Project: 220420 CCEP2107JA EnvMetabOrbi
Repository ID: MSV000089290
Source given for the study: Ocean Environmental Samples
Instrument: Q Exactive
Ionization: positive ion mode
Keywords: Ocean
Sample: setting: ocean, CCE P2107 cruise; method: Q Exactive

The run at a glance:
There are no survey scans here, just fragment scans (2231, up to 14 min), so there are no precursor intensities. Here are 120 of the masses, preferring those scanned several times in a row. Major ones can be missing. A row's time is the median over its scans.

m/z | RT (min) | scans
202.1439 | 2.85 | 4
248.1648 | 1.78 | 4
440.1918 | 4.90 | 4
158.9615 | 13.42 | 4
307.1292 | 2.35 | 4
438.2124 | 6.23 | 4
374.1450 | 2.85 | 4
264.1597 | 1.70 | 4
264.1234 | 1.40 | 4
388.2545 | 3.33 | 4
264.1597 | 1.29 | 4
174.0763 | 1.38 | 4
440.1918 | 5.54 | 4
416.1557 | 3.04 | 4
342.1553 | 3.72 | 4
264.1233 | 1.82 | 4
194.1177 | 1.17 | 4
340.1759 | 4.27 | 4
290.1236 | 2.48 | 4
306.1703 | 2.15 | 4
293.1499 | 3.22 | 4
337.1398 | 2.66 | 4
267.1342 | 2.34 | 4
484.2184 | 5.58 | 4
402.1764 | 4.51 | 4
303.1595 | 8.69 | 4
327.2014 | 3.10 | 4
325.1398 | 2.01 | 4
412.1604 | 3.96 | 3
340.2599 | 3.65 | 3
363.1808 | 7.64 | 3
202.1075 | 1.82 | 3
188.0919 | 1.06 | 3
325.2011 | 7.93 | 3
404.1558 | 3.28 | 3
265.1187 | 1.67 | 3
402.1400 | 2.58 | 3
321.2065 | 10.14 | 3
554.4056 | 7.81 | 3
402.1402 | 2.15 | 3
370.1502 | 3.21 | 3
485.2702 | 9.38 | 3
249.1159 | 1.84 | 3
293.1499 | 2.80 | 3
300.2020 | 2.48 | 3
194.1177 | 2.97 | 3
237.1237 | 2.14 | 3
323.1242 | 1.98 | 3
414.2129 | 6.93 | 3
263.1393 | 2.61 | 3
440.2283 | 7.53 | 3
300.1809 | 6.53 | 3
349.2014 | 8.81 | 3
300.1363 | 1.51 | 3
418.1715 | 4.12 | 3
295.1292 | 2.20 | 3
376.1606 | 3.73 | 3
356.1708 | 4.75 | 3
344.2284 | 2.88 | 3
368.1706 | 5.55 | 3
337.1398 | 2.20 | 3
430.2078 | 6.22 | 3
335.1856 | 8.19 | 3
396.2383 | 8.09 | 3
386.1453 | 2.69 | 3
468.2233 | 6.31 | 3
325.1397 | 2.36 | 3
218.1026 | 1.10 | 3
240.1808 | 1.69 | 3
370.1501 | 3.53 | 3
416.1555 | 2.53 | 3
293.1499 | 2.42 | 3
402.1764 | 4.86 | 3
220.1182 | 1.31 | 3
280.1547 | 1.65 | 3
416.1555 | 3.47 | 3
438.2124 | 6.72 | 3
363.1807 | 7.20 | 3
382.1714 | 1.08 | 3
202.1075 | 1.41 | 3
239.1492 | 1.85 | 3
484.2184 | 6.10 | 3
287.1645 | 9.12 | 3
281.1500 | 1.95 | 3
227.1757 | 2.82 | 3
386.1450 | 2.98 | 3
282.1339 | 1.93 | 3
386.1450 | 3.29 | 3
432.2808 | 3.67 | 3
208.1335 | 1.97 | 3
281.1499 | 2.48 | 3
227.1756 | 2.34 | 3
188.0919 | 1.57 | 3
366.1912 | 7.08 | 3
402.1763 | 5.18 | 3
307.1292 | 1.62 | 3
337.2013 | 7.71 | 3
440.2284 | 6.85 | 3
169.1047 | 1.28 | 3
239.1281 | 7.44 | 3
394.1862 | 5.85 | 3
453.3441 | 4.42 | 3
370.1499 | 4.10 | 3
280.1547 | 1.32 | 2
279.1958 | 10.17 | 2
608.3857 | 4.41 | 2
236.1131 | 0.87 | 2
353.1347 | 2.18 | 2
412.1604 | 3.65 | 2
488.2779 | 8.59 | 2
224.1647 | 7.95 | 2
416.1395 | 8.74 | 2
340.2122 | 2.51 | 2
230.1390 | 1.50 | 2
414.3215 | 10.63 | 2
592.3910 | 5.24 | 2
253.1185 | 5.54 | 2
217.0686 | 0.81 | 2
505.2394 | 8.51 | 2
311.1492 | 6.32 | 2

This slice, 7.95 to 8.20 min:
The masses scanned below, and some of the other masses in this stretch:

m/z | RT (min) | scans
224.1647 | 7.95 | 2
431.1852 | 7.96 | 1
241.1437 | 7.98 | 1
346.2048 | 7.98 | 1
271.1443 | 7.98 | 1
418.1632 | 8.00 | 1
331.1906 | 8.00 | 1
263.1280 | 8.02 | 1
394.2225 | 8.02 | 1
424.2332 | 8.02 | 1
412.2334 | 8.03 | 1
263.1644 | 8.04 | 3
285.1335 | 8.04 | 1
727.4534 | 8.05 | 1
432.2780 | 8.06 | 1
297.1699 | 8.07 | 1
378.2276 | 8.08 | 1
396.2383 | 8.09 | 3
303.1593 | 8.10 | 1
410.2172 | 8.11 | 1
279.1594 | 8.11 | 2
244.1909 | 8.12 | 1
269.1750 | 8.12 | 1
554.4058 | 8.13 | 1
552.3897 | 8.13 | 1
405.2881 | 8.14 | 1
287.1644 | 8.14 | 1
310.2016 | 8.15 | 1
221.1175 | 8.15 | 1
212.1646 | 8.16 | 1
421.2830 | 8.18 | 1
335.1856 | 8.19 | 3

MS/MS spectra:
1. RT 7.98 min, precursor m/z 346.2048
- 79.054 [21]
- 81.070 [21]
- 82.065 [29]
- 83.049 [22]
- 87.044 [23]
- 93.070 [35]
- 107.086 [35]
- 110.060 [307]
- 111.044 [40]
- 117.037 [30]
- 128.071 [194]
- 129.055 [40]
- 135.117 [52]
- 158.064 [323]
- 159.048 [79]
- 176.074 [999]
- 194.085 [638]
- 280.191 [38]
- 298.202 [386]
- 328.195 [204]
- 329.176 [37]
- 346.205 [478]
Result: Tentative composition C17H32NO4S+.
Peak assignments:
- 346.205 precursor
- 328.195 C17H30NO3S+ (loss of H2O)
- 298.202 C16H28NO4+ (loss of CH4S)
- 194.085 C7H16NO3S+
- 176.074 C7H14NO2S+
- 159.048 C7H11O2S+
- 158.064 C7H12NOS+
- 135.117 C10H15+
- 129.055 C6H9O3+
- 128.071 C6H10NO2+
- 111.044 C6H7O2+
- 110.060 C6H8NO+

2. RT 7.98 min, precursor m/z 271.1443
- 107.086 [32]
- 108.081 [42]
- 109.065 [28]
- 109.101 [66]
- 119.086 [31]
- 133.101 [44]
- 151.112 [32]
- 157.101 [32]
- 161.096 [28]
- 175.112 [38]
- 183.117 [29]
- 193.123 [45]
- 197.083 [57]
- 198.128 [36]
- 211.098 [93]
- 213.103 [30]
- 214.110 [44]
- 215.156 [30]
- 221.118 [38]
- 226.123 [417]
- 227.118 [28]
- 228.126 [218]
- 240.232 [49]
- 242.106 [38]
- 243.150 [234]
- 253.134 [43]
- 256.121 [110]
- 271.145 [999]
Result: Likely formula C16H18N2O2 ([M+H]+, ion C16H19N2O2+).
Peak assignments:
- 271.145 precursor
- 256.121 C15H16N2O2+•
- 253.134 C16H17N2O+ (loss of H2O)
- 243.150 C15H19N2O+ (loss of CO)
- 228.126 C14H16N2O+•
- 227.118 C14H15N2O+ (loss of C2H4O)
- 226.123 C15H16NO+ (loss of CH3NO)
- 214.110 C13H14N2O+•
- 198.128 C14H16N+ (loss of C2H3NO2)
- 193.123 C12H17O2+ (loss of C4H2N2)
- 183.117 C14H15+ (loss of C2H4N2O2)
- 175.112 C12H15O+ (loss of C4H4N2O)
- 161.096 C11H13O+
- 157.101 C12H13+
- 151.112 C10H15O+
- 119.086 C9H11+
- 109.101 C8H13+
- 109.065 C7H9O+
- 108.081 C7H10N+
- 107.086 C8H11+

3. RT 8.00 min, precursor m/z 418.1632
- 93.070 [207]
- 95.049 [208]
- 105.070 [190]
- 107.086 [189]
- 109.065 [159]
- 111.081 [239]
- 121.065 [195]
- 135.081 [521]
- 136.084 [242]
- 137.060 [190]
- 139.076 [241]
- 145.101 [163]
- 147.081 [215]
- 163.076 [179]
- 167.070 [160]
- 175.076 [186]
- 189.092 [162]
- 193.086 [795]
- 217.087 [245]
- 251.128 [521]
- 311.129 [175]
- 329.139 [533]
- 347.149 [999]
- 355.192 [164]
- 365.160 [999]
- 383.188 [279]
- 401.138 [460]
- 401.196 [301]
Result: The ion is C19H29ClNO7+.
Peak assignments:
- 401.138 C19H26ClO7+ (loss of NH3)
- 347.149 C16H26ClNO5+•
- 329.139 C16H24ClNO4+•
- 311.129 C16H22ClNO3+•
- 251.128 C14H19O4+
- 217.087 C13H13O3+
- 193.086 C11H13O3+
- 189.092 C12H13O2+
- 175.076 C11H11O2+
- 167.070 C9H11O3+
- 163.076 C10H11O2+
- 147.081 C10H11O+
- 139.076 C8H11O2+
- 137.060 C8H9O2+
- 135.081 C9H11O+
- 121.065 C8H9O+
- 111.081 C7H11O+
- 109.065 C7H9O+
- 107.086 C8H11+
- 105.070 C8H9+
- 95.049 C6H7O+
- 93.070 C7H9+

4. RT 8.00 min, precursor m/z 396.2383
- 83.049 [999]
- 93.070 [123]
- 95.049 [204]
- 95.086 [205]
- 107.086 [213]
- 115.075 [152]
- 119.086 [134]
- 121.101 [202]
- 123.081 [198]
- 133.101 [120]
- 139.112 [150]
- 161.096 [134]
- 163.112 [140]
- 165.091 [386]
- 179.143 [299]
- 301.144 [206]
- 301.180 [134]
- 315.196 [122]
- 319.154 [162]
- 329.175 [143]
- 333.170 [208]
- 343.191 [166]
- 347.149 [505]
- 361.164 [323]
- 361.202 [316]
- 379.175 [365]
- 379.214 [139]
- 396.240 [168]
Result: Likely formula C21H30O6 ([M+NH4]+, ion C21H34NO6+).
Peak assignments:
- 396.240 precursor
- 361.202 C21H29O5+ (loss of H2O + NH3)
- 343.191 C21H27O4+ (loss of 2 H2O + NH3)
- 333.170 C19H25O5+
- 329.175 C20H25O4+
- 319.154 C18H23O5+
- 315.196 C20H27O3+
- 301.180 C19H25O3+
- 301.144 C18H21O4+
- 179.143 C12H19O+
- 165.091 C10H13O2+
- 163.112 C11H15O+
- 161.096 C11H13O+
- 139.112 C9H15O+
- 123.081 C8H11O+
- 119.086 C9H11+
- 115.075 C6H11O2+
- 107.086 C8H11+
- 95.086 C7H11+
- 95.049 C6H7O+
- 93.070 C7H9+
- 83.049 C5H7O+

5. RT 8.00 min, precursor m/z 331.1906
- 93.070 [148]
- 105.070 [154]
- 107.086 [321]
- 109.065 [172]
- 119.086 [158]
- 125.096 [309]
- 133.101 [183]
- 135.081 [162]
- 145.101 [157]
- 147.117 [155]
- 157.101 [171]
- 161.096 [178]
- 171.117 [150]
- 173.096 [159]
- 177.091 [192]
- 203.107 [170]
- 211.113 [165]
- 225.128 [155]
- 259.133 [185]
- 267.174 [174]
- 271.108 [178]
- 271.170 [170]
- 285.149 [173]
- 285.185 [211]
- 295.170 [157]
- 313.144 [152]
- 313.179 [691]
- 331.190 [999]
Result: The ion is C20H27O4+.
Peak assignments:
- 331.190 precursor
- 313.179 C20H25O3+ (loss of H2O)
- 295.170 C20H23O2+ (loss of 2 H2O)
- 285.185 C19H25O2+ (loss of CH2O2)
- 285.149 C18H21O3+ (loss of C2H6O)
- 271.170 C18H23O2+ (loss of C2H4O2)
- 267.174 C19H23O+ (loss of CH2O2 + H2O)
- 259.133 C16H19O3+ (loss of C4H8O)
- 225.128 C16H17O+
- 211.113 C15H15O+
- 203.107 C13H15O2+
- 177.091 C11H13O2+
- 173.096 C12H13O+
- 171.117 C13H15+
- 161.096 C11H13O+
- 157.101 C12H13+
- 147.117 C11H15+
- 135.081 C9H11O+
- 125.096 C8H13O+
- 119.086 C9H11+
- 109.065 C7H9O+
- 107.086 C8H11+
- 105.070 C8H9+
- 93.070 C7H9+

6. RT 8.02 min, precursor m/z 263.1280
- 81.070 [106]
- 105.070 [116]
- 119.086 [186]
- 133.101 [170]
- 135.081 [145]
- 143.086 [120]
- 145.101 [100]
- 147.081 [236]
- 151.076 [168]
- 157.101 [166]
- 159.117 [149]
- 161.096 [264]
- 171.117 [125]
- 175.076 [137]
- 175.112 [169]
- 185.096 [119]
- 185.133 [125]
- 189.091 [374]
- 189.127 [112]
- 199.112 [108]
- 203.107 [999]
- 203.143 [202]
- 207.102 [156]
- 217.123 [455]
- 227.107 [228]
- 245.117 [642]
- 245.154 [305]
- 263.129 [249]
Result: The ion is C15H19O4+.
Peak assignments:
- 263.129 precursor
- 245.117 C15H17O3+ (loss of H2O)
- 227.107 C15H15O2+ (loss of 2 H2O)
- 217.123 C14H17O2+ (loss of CH2O2)
- 207.102 C12H15O3+ (loss of C3H4O)
- 203.107 C13H15O2+ (loss of C2H4O2)
- 199.112 C14H15O+ (loss of CH2O2 + H2O)
- 189.127 C13H17O+ (loss of C2H2O3)
- 189.091 C12H13O2+ (loss of C3H6O2)
- 185.133 C14H17+ (loss of CH2O4)
- 185.096 C13H13O+ (loss of C2H6O3)
- 175.112 C12H15O+ (loss of C3H4O3)
- 175.076 C11H11O2+ (loss of C4H8O2)
- 171.117 C13H15+ (loss of C2H4O4)
- 161.096 C11H13O+
- 159.117 C12H15+
- 157.101 C12H13+
- 151.076 C9H11O2+
- 147.081 C10H11O+
- 143.086 C11H11+
- 135.081 C9H11O+
- 119.086 C9H11+
- 105.070 C8H9+
- 81.070 C6H9+

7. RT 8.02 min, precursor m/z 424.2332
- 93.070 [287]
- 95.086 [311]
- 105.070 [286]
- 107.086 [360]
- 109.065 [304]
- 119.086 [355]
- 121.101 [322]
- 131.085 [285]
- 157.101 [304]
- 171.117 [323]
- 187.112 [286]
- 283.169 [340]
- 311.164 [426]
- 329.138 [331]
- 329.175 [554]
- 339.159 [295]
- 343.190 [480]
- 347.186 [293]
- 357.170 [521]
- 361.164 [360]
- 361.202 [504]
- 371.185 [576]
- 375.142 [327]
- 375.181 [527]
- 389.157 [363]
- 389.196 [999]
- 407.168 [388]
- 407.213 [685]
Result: Likely formula C22H30O7 ([M+NH4]+, ion C22H34NO7+).
Peak assignments:
- 389.196 C22H29O6+ (loss of H2O + NH3)
- 375.181 C21H27O6+
- 371.185 C22H27O5+ (loss of 2 H2O + NH3)
- 361.202 C21H29O5+ (loss of CH5NO2)
- 357.170 C21H25O5+
- 347.186 C20H27O5+ (loss of C2H7NO2)
- 343.190 C21H27O4+
- 339.159 C21H23O4+
- 329.175 C20H25O4+
- 329.138 C19H21O5+
- 311.164 C20H23O3+
- 283.169 C19H23O2+
- 187.112 C13H15O+
- 171.117 C13H15+
- 157.101 C12H13+
- 131.085 C10H11+
- 119.086 C9H11+
- 109.065 C7H9O+
- 107.086 C8H11+
- 105.070 C8H9+
- 95.086 C7H11+
- 93.070 C7H9+

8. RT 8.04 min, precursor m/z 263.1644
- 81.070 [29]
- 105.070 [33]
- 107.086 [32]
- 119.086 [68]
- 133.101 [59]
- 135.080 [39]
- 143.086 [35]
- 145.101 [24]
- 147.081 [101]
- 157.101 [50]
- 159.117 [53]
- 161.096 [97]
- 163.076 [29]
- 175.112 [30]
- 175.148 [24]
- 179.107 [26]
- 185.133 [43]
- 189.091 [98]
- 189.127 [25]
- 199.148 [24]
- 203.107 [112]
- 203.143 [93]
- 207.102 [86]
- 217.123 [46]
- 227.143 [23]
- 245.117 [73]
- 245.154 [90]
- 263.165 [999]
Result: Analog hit: Terrecyclic Acid | C=C1C(=O)CC2C3CCC(C(=O)O)C12CC3(C)C | [M+H]+ | delta +14.0157 | +CH2. So [M+H]+ of C16H22O3. The scaffold is a hypothesis.
Peak assignments:
- 263.165 precursor
- 245.154 C16H21O2+ (loss of H2O)
- 227.143 C16H19O+ (loss of 2 H2O)
- 207.102 C12H15O3+ (loss of C4H8)
- 203.143 C14H19O+ (loss of C2H4O2)
- 199.148 C15H19+ (loss of CH2O2 + H2O)
- 189.127 C13H17O+ (loss of C3H6O2)
- 189.091 C12H13O2+ (loss of C4H10O)
- 185.133 C14H17+ (loss of C2H6O3)
- 179.107 C11H15O2+ (loss of C5H8O)
- 175.148 C13H19+ (loss of C3H4O3)
- 175.112 C12H15O+ (loss of C4H8O2)
- 161.096 C11H13O+
- 159.117 C12H15+
- 157.101 C12H13+
- 147.081 C10H11O+
- 143.086 C11H11+
- 119.086 C9H11+
- 107.086 C8H11+
- 105.070 C8H9+

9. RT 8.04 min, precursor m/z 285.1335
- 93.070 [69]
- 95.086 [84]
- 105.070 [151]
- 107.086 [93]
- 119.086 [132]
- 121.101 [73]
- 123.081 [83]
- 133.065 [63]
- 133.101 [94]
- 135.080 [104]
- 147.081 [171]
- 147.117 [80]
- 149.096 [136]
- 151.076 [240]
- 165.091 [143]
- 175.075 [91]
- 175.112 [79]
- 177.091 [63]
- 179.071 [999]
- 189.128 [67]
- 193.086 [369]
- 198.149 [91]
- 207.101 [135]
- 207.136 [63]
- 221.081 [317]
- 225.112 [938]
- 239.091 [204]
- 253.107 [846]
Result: Likely formula C14H20O6 ([M+H]+, ion C14H21O6+).
Peak assignments:
- 253.107 C13H17O5+ (loss of CH4O)
- 239.091 C12H15O5+ (loss of C2H6O)
- 225.112 C12H17O4+ (loss of C2H4O2)
- 221.081 C12H13O4+
- 207.101 C12H15O3+ (loss of C2H6O3)
- 193.086 C11H13O3+ (loss of C3H8O3)
- 189.128 C13H17O+ (loss of CH4O5)
- 179.071 C10H11O3+
- 177.091 C11H13O2+
- 175.112 C12H15O+
- 175.075 C11H11O2+
- 165.091 C10H13O2+
- 151.076 C9H11O2+
- 149.096 C10H13O+
- 147.117 C11H15+
- 147.081 C10H11O+
- 135.080 C9H11O+
- 133.065 C9H9O+
- 123.081 C8H11O+
- 119.086 C9H11+
- 107.086 C8H11+
- 105.070 C8H9+
- 95.086 C7H11+
- 93.070 C7H9+

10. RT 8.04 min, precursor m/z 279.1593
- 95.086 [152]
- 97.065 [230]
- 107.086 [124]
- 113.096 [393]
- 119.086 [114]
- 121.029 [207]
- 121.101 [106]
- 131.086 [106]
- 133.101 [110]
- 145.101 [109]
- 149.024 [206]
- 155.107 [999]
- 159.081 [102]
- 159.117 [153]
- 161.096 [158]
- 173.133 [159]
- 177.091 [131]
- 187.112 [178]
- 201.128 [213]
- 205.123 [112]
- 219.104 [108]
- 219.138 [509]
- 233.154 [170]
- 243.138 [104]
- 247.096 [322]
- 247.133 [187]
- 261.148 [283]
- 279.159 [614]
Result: The ion is C16H23O4+.
Peak assignments:
- 279.159 precursor
- 261.148 C16H21O3+ (loss of H2O)
- 247.133 C15H19O3+ (loss of CH4O)
- 243.138 C16H19O2+ (loss of 2 H2O)
- 233.154 C15H21O2+ (loss of CH2O2)
- 219.138 C14H19O2+ (loss of C2H4O2)
- 205.123 C13H17O2+ (loss of C3H6O2)
- 201.128 C14H17O+ (loss of C2H6O3)
- 187.112 C13H15O+ (loss of C3H8O3)
- 177.091 C11H13O2+
- 173.133 C13H17+
- 161.096 C11H13O+
- 159.117 C12H15+
- 159.081 C11H11O+
- 155.107 C9H15O2+
- 149.024 C8H5O3+
- 131.086 C10H11+
- 121.029 C7H5O2+
- 119.086 C9H11+
- 113.096 C7H13O+
- 107.086 C8H11+
- 97.065 C6H9O+
- 95.086 C7H11+

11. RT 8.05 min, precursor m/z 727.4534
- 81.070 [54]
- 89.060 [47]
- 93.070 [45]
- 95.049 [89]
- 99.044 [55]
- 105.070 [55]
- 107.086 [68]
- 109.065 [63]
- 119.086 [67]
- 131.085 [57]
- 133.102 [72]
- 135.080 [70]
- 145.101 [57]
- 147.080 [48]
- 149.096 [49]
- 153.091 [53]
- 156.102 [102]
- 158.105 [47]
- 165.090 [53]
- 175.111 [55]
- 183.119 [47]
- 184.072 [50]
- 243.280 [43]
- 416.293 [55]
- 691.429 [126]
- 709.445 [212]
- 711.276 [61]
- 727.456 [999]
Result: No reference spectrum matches. No formula scored well. Fragments with one fitting formula: 156.102 C8H14NO2+, 153.091 C9H13O2+, 149.096 C10H13O+, 147.080 C10H11O+, 135.080 C9H11O+, 119.086 C9H11+, 109.065 C7H9O+, 107.086 C8H11+, 105.070 C8H9+, 99.044 C5H7O2+, 95.049 C6H7O+, 93.070 C7H9+, 89.060 C4H9O2+, 81.070 C6H9+. Commonly read as 89.060 (polyethylene glycol unit), though other structures fit.

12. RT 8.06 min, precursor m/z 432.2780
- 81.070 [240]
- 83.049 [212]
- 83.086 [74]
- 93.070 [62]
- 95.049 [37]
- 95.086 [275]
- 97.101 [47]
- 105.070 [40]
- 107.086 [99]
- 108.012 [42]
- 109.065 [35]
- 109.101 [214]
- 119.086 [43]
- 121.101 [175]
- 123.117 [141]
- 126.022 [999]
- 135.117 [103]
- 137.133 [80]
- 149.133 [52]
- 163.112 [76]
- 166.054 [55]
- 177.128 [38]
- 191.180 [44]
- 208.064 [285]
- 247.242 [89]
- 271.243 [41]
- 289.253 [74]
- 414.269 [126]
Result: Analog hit: FA 20:3 amide of taurine | [M+H]+ | delta +18.0106 | +H2O. Ion formula C22H42NO5S+. Treat the relationship as a lead only.
Peak assignments:
- 414.269 C22H40NO4S+ (loss of H2O)
- 289.253 C20H33O+
- 271.243 C20H31+
- 208.064 C7H14NO4S+
- 191.180 C14H23+
- 177.128 C12H17O+
- 163.112 C11H15O+
- 149.133 C11H17+
- 137.133 C10H17+
- 135.117 C10H15+
- 126.022 C2H8NO3S+
- 123.117 C9H15+
- 119.086 C9H11+
- 109.101 C8H13+
- 109.065 C7H9O+
- 108.012 C2H6NO2S+
- 107.086 C8H11+
- 105.070 C8H9+
- 95.086 C7H11+
- 93.070 C7H9+
- 81.070 C6H9+

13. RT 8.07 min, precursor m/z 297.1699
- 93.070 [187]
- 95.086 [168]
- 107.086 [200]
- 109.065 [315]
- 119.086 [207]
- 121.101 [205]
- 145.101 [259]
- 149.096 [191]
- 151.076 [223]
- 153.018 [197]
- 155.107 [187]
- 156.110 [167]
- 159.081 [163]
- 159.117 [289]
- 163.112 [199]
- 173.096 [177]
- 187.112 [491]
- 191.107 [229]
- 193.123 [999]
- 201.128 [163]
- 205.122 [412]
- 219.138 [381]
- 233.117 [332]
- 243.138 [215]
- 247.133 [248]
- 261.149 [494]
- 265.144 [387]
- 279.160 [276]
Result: Likely formula C16H24O5 ([M+H]+, ion C16H25O5+).
Peak assignments:
- 279.160 C16H23O4+ (loss of H2O)
- 265.144 C15H21O4+ (loss of CH4O)
- 261.149 C16H21O3+ (loss of 2 H2O)
- 247.133 C15H19O3+
- 243.138 C16H19O2+ (loss of 3 H2O)
- 233.117 C14H17O3+
- 219.138 C14H19O2+ (loss of C2H6O3)
- 205.122 C13H17O2+ (loss of C3H8O3)
- 201.128 C14H17O+
- 193.123 C12H17O2+
- 191.107 C12H15O2+
- 187.112 C13H15O+
- 163.112 C11H15O+
- 159.117 C12H15+
- 159.081 C11H11O+
- 155.107 C9H15O2+
- 153.018 C7H5O4+
- 151.076 C9H11O2+
- 149.096 C10H13O+
- 119.086 C9H11+
- 109.065 C7H9O+
- 107.086 C8H11+
- 95.086 C7H11+
- 93.070 C7H9+

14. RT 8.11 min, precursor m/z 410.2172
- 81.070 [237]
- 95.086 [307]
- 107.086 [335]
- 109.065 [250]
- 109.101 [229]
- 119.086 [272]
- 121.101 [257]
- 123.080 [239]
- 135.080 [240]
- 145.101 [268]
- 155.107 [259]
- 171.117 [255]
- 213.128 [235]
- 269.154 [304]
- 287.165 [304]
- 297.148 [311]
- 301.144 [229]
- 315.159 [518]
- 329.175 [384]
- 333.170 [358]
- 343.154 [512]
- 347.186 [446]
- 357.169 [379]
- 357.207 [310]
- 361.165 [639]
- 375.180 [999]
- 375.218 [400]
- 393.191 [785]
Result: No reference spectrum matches. Ranked ion formulas (unconfirmed): C21H32NO7+, score 0.85. The first would be C21H28O7 as [M+NH4]+. Under C21H32NO7+: assigned product ions: 393.191 C21H29O7+, 375.180 C21H27O6+, 361.165 C20H25O6+, 357.169 C21H25O5+, 347.186 C20H27O5+, 343.154 C20H23O5+, 333.170 C19H25O5+, 329.175 C20H25O4+, 315.159 C19H23O4+, 301.144 C18H21O4+, 297.148 C19H21O3+, 287.165 C18H23O3+, 269.154 C18H21O2+, 213.128 C15H17O+, 171.117 C13H15+, 155.107 C9H15O2+, 135.080 C9H11O+, 123.080 C8H11O+, 119.086 C9H11+, 109.101 C8H13+, 109.065 C7H9O+, 107.086 C8H11+, 95.086 C7H11+, 81.070 C6H9+. Mass differences fit NH3 to 393.191, H2O + NH3 to 375.180.

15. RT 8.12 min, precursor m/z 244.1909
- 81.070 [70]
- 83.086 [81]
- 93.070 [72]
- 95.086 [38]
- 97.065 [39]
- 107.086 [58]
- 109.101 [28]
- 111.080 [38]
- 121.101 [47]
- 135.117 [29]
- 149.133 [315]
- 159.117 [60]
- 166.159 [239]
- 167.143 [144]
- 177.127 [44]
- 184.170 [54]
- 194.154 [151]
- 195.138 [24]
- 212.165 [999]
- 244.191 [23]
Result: Likely formula C13H25NO3 ([M+H]+, ion C13H26NO3+).
Peak assignments:
- 244.191 precursor
- 212.165 C12H22NO2+ (loss of CH4O)
- 194.154 C12H20NO+
- 184.170 C11H22NO+ (loss of C2H4O2)
- 177.127 C12H17O+
- 167.143 C11H19O+ (loss of C2H7NO2)
- 166.159 C11H20N+ (loss of C2H6O3)
- 159.117 C12H15+
- 149.133 C11H17+
- 107.086 C8H11+
- 93.070 C7H9+
- 83.086 C6H11+
- 81.070 C6H9+

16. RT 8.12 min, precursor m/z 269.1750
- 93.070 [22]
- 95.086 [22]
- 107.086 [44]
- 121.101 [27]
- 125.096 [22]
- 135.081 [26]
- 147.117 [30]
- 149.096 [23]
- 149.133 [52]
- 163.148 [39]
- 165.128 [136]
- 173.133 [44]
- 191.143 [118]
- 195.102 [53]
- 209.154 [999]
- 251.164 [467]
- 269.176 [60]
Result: Likely formula C15H24O4 ([M+H]+, ion C15H25O4+).
Peak assignments:
- 269.176 precursor
- 251.164 C15H23O3+ (loss of H2O)
- 209.154 C13H21O2+ (loss of C2H4O2)
- 195.102 C11H15O3+ (loss of C4H10O)
- 191.143 C13H19O+ (loss of C2H6O3)
- 173.133 C13H17+
- 165.128 C11H17O+
- 149.133 C11H17+
- 107.086 C8H11+

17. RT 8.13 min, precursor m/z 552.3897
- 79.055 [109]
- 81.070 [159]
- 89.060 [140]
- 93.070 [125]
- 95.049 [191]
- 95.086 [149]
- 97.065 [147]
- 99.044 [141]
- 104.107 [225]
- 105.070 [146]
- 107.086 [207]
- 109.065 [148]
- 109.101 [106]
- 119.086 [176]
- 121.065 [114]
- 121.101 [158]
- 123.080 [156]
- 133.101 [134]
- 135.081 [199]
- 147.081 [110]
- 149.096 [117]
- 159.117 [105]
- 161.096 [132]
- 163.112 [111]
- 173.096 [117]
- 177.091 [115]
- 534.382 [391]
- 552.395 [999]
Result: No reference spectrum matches. No formula scored well. Fragments with one fitting formula: 163.112 C11H15O+, 161.096 C11H13O+, 159.117 C12H15+, 149.096 C10H13O+, 135.081 C9H11O+, 123.080 C8H11O+, 121.065 C8H9O+, 119.086 C9H11+, 109.101 C8H13+, 109.065 C7H9O+, 107.086 C8H11+, 105.070 C8H9+, 104.107 C5H14NO+, 99.044 C5H7O2+, 97.065 C6H9O+, 95.086 C7H11+, 95.049 C6H7O+, 93.070 C7H9+, 89.060 C4H9O2+, 81.070 C6H9+, 79.055 C6H7+. Commonly read as 104.107 (choline), 89.060 (polyethylene glycol unit), though other structures fit.

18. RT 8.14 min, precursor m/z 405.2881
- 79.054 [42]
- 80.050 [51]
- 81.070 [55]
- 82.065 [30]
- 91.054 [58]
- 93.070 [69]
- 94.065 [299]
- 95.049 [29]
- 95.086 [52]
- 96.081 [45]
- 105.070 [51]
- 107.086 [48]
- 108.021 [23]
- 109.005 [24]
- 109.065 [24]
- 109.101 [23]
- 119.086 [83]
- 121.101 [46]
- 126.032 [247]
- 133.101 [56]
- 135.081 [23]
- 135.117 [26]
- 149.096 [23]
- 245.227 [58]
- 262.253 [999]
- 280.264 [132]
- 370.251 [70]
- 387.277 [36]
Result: Tentative composition C20H42N2O4P+.
Peak assignments:
- 370.251 C20H37NO3P+ (loss of H2O + NH3)
- 280.264 C18H34NO+
- 262.253 C18H32N+
- 245.227 C18H29+
- 126.032 C2H9NO3P+
- 119.086 C9H11+
- 107.086 C8H11+
- 105.070 C8H9+
- 96.081 C6H10N+
- 95.086 C7H11+
- 94.065 C6H8N+
- 93.070 C7H9+
- 91.054 C7H7+
- 81.070 C6H9+
- 80.050 C5H6N+
- 79.054 C6H7+
Chance of each structure for C20H41N2O4P [M+H]+:
- CCCCCCCCCC=CCCC=CC(O)C(N)COP(=O)(O)CCN (in silico) (13%)
- not listed (87%)

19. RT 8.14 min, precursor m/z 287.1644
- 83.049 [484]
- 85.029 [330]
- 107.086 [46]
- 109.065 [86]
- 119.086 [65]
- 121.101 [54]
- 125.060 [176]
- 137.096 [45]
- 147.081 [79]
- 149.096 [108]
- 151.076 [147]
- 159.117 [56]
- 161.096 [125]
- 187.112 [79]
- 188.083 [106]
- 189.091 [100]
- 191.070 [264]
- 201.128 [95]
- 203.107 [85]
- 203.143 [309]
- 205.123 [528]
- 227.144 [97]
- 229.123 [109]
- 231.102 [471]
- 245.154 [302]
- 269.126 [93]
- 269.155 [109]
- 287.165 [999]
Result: The ion is C18H23O3+.
Peak assignments:
- 287.165 precursor
- 269.155 C18H21O2+ (loss of H2O)
- 245.154 C16H21O2+ (loss of C2H2O)
- 231.102 C14H15O3+ (loss of C4H8)
- 229.123 C15H17O2+ (loss of C3H6O)
- 227.144 C16H19O+ (loss of C2H4O2)
- 205.123 C13H17O2+ (loss of C5H6O)
- 203.143 C14H19O+ (loss of C4H4O2)
- 203.107 C13H15O2+ (loss of C5H8O)
- 201.128 C14H17O+ (loss of C4H6O2)
- 191.070 C11H11O3+ (loss of C7H12)
- 189.091 C12H13O2+ (loss of C6H10O)
- 188.083 C12H12O2+•
- 187.112 C13H15O+
- 161.096 C11H13O+
- 159.117 C12H15+
- 151.076 C9H11O2+
- 149.096 C10H13O+
- 147.081 C10H11O+
- 137.096 C9H13O+
- 125.060 C7H9O2+
- 119.086 C9H11+
- 109.065 C7H9O+
- 107.086 C8H11+
- 85.029 C4H5O2+
- 83.049 C5H7O+

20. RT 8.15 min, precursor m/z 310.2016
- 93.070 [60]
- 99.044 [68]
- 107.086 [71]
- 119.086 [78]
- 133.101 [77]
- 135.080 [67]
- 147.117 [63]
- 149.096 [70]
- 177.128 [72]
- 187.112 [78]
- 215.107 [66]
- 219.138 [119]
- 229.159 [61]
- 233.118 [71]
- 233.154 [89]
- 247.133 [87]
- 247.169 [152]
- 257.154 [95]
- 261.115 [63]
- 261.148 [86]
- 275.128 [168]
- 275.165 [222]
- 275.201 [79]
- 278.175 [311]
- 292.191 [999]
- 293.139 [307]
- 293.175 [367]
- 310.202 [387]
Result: The ion is C17H28NO4+.
Peak assignments:
- 310.202 precursor
- 293.175 C17H25O4+ (loss of NH3)
- 292.191 C17H26NO3+ (loss of H2O)
- 278.175 C16H24NO3+ (loss of CH4O)
- 275.165 C17H23O3+ (loss of H2O + NH3)
- 261.148 C16H21O3+
- 257.154 C17H21O2+ (loss of 2 H2O + NH3)
- 247.169 C16H23O2+ (loss of CH5NO2)
- 247.133 C15H19O3+
- 233.154 C15H21O2+ (loss of C2H7NO2)
- 233.118 C14H17O3+
- 229.159 C16H21O+
- 219.138 C14H19O2+ (loss of C3H9NO2)
- 215.107 C14H15O2+
- 177.128 C12H17O+
- 149.096 C10H13O+
- 147.117 C11H15+
- 135.080 C9H11O+
- 119.086 C9H11+
- 107.086 C8H11+
- 99.044 C5H7O2+
- 93.070 C7H9+

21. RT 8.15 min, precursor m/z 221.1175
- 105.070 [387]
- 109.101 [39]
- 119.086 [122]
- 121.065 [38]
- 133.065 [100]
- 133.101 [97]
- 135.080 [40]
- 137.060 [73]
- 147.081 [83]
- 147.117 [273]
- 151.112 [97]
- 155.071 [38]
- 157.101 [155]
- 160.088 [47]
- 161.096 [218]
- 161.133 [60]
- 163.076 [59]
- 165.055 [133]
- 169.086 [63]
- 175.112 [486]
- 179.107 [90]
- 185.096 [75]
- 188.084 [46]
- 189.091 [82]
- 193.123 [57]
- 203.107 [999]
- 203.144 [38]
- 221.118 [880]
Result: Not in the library, but it fragments like Terrecyclic Acid (C=C1C(=O)CC2C3CCC(C(=O)O)C12CC3(C)C) offset by -28.0313 = -C2H4. That gives C13H16O3 ([M+H]+). The scaffold is a hypothesis.
Peak assignments:
- 221.118 precursor
- 203.107 C13H15O2+ (loss of H2O)
- 193.123 C12H17O2+ (loss of CO)
- 185.096 C13H13O+ (loss of 2 H2O)
- 179.107 C11H15O2+ (loss of C2H2O)
- 175.112 C12H15O+ (loss of CH2O2)
- 165.055 C9H9O3+ (loss of C4H8)
- 161.096 C11H13O+ (loss of C2H4O2)
- 157.101 C12H13+ (loss of CH2O2 + H2O)
- 147.117 C11H15+ (loss of C2H2O3)
- 147.081 C10H11O+ (loss of C3H6O2)
- 137.060 C8H9O2+ (loss of C5H8O)
- 133.065 C9H9O+ (loss of C4H8O2)
- 119.086 C9H11+
- 105.070 C8H9+

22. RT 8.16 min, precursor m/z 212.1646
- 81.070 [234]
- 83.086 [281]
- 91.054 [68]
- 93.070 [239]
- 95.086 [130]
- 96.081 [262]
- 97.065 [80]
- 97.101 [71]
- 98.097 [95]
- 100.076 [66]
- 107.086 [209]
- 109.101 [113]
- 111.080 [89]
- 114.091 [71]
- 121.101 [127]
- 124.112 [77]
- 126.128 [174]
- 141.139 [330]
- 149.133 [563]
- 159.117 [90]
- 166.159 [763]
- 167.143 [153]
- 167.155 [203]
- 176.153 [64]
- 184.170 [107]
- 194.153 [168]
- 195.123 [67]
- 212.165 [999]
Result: The ion is C12H22NO2+.
Peak assignments:
- 212.165 precursor
- 194.153 C12H20NO+ (loss of H2O)
- 184.170 C11H22NO+ (loss of CO)
- 167.143 C11H19O+ (loss of CH3NO)
- 166.159 C11H20N+ (loss of CH2O2)
- 159.117 C12H15+ (loss of 2 H2O + NH3)
- 149.133 C11H17+ (loss of CH5NO2)
- 126.128 C8H16N+ (loss of C4H6O2)
- 124.112 C8H14N+ (loss of C4H8O2)
- 114.091 C6H12NO+ (loss of C6H10O)
- 111.080 C7H11O+
- 109.101 C8H13+
- 107.086 C8H11+
- 100.076 C5H10NO+
- 98.097 C6H12N+
- 97.101 C7H13+
- 97.065 C6H9O+
- 96.081 C6H10N+
- 95.086 C7H11+
- 93.070 C7H9+
- 91.054 C7H7+
- 83.086 C6H11+
- 81.070 C6H9+

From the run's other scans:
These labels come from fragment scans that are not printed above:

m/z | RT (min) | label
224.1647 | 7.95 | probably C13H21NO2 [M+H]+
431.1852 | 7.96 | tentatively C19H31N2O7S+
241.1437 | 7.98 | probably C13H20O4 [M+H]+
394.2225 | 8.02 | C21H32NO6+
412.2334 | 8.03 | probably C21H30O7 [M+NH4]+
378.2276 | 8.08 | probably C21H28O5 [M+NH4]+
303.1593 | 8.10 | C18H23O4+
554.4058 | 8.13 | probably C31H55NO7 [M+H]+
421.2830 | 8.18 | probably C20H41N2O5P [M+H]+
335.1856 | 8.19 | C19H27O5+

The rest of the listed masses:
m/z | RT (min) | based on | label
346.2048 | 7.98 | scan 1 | tentatively C17H32NO4S+
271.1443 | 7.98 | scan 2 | probably C16H18N2O2 [M+H]+
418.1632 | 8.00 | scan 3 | C19H29ClNO7+
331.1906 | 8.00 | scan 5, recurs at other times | C20H27O4+ (perhaps background, or a peak's tail)
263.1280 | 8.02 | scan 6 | C15H19O4+
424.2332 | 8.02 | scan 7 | probably C22H30O7 [M+NH4]+
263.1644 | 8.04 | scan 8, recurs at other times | probably C16H22O3 [M+H]+ (perhaps background, or a peak's tail)
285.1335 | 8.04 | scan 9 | probably C14H20O6 [M+H]+
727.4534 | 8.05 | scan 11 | unknown
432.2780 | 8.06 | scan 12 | C22H42NO5S+
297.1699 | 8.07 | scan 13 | probably C16H24O5 [M+H]+
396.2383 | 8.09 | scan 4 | probably C21H30O6 [M+NH4]+
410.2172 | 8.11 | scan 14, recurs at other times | unknown (perhaps background, or a peak's tail)
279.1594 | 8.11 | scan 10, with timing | probably [M+H-H2O]+ of the molecule that gives 297.1699 (C16H24O5)
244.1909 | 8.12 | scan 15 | probably C13H25NO3 [M+H]+
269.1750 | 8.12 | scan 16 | probably C15H24O4 [M+H]+
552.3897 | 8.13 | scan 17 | unknown
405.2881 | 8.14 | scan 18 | tentatively C20H42N2O4P+
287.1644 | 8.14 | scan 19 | C18H23O3+
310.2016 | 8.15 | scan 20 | C17H28NO4+
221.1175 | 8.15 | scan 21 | probably C13H16O3 [M+H]+
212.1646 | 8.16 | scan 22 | C12H22NO2+

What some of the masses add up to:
- At 8.07 min, 2 masses probably come from one molecule, C16H24O5: 297.1699 [M+H]+ and 279.1594 [M+H-H2O]+.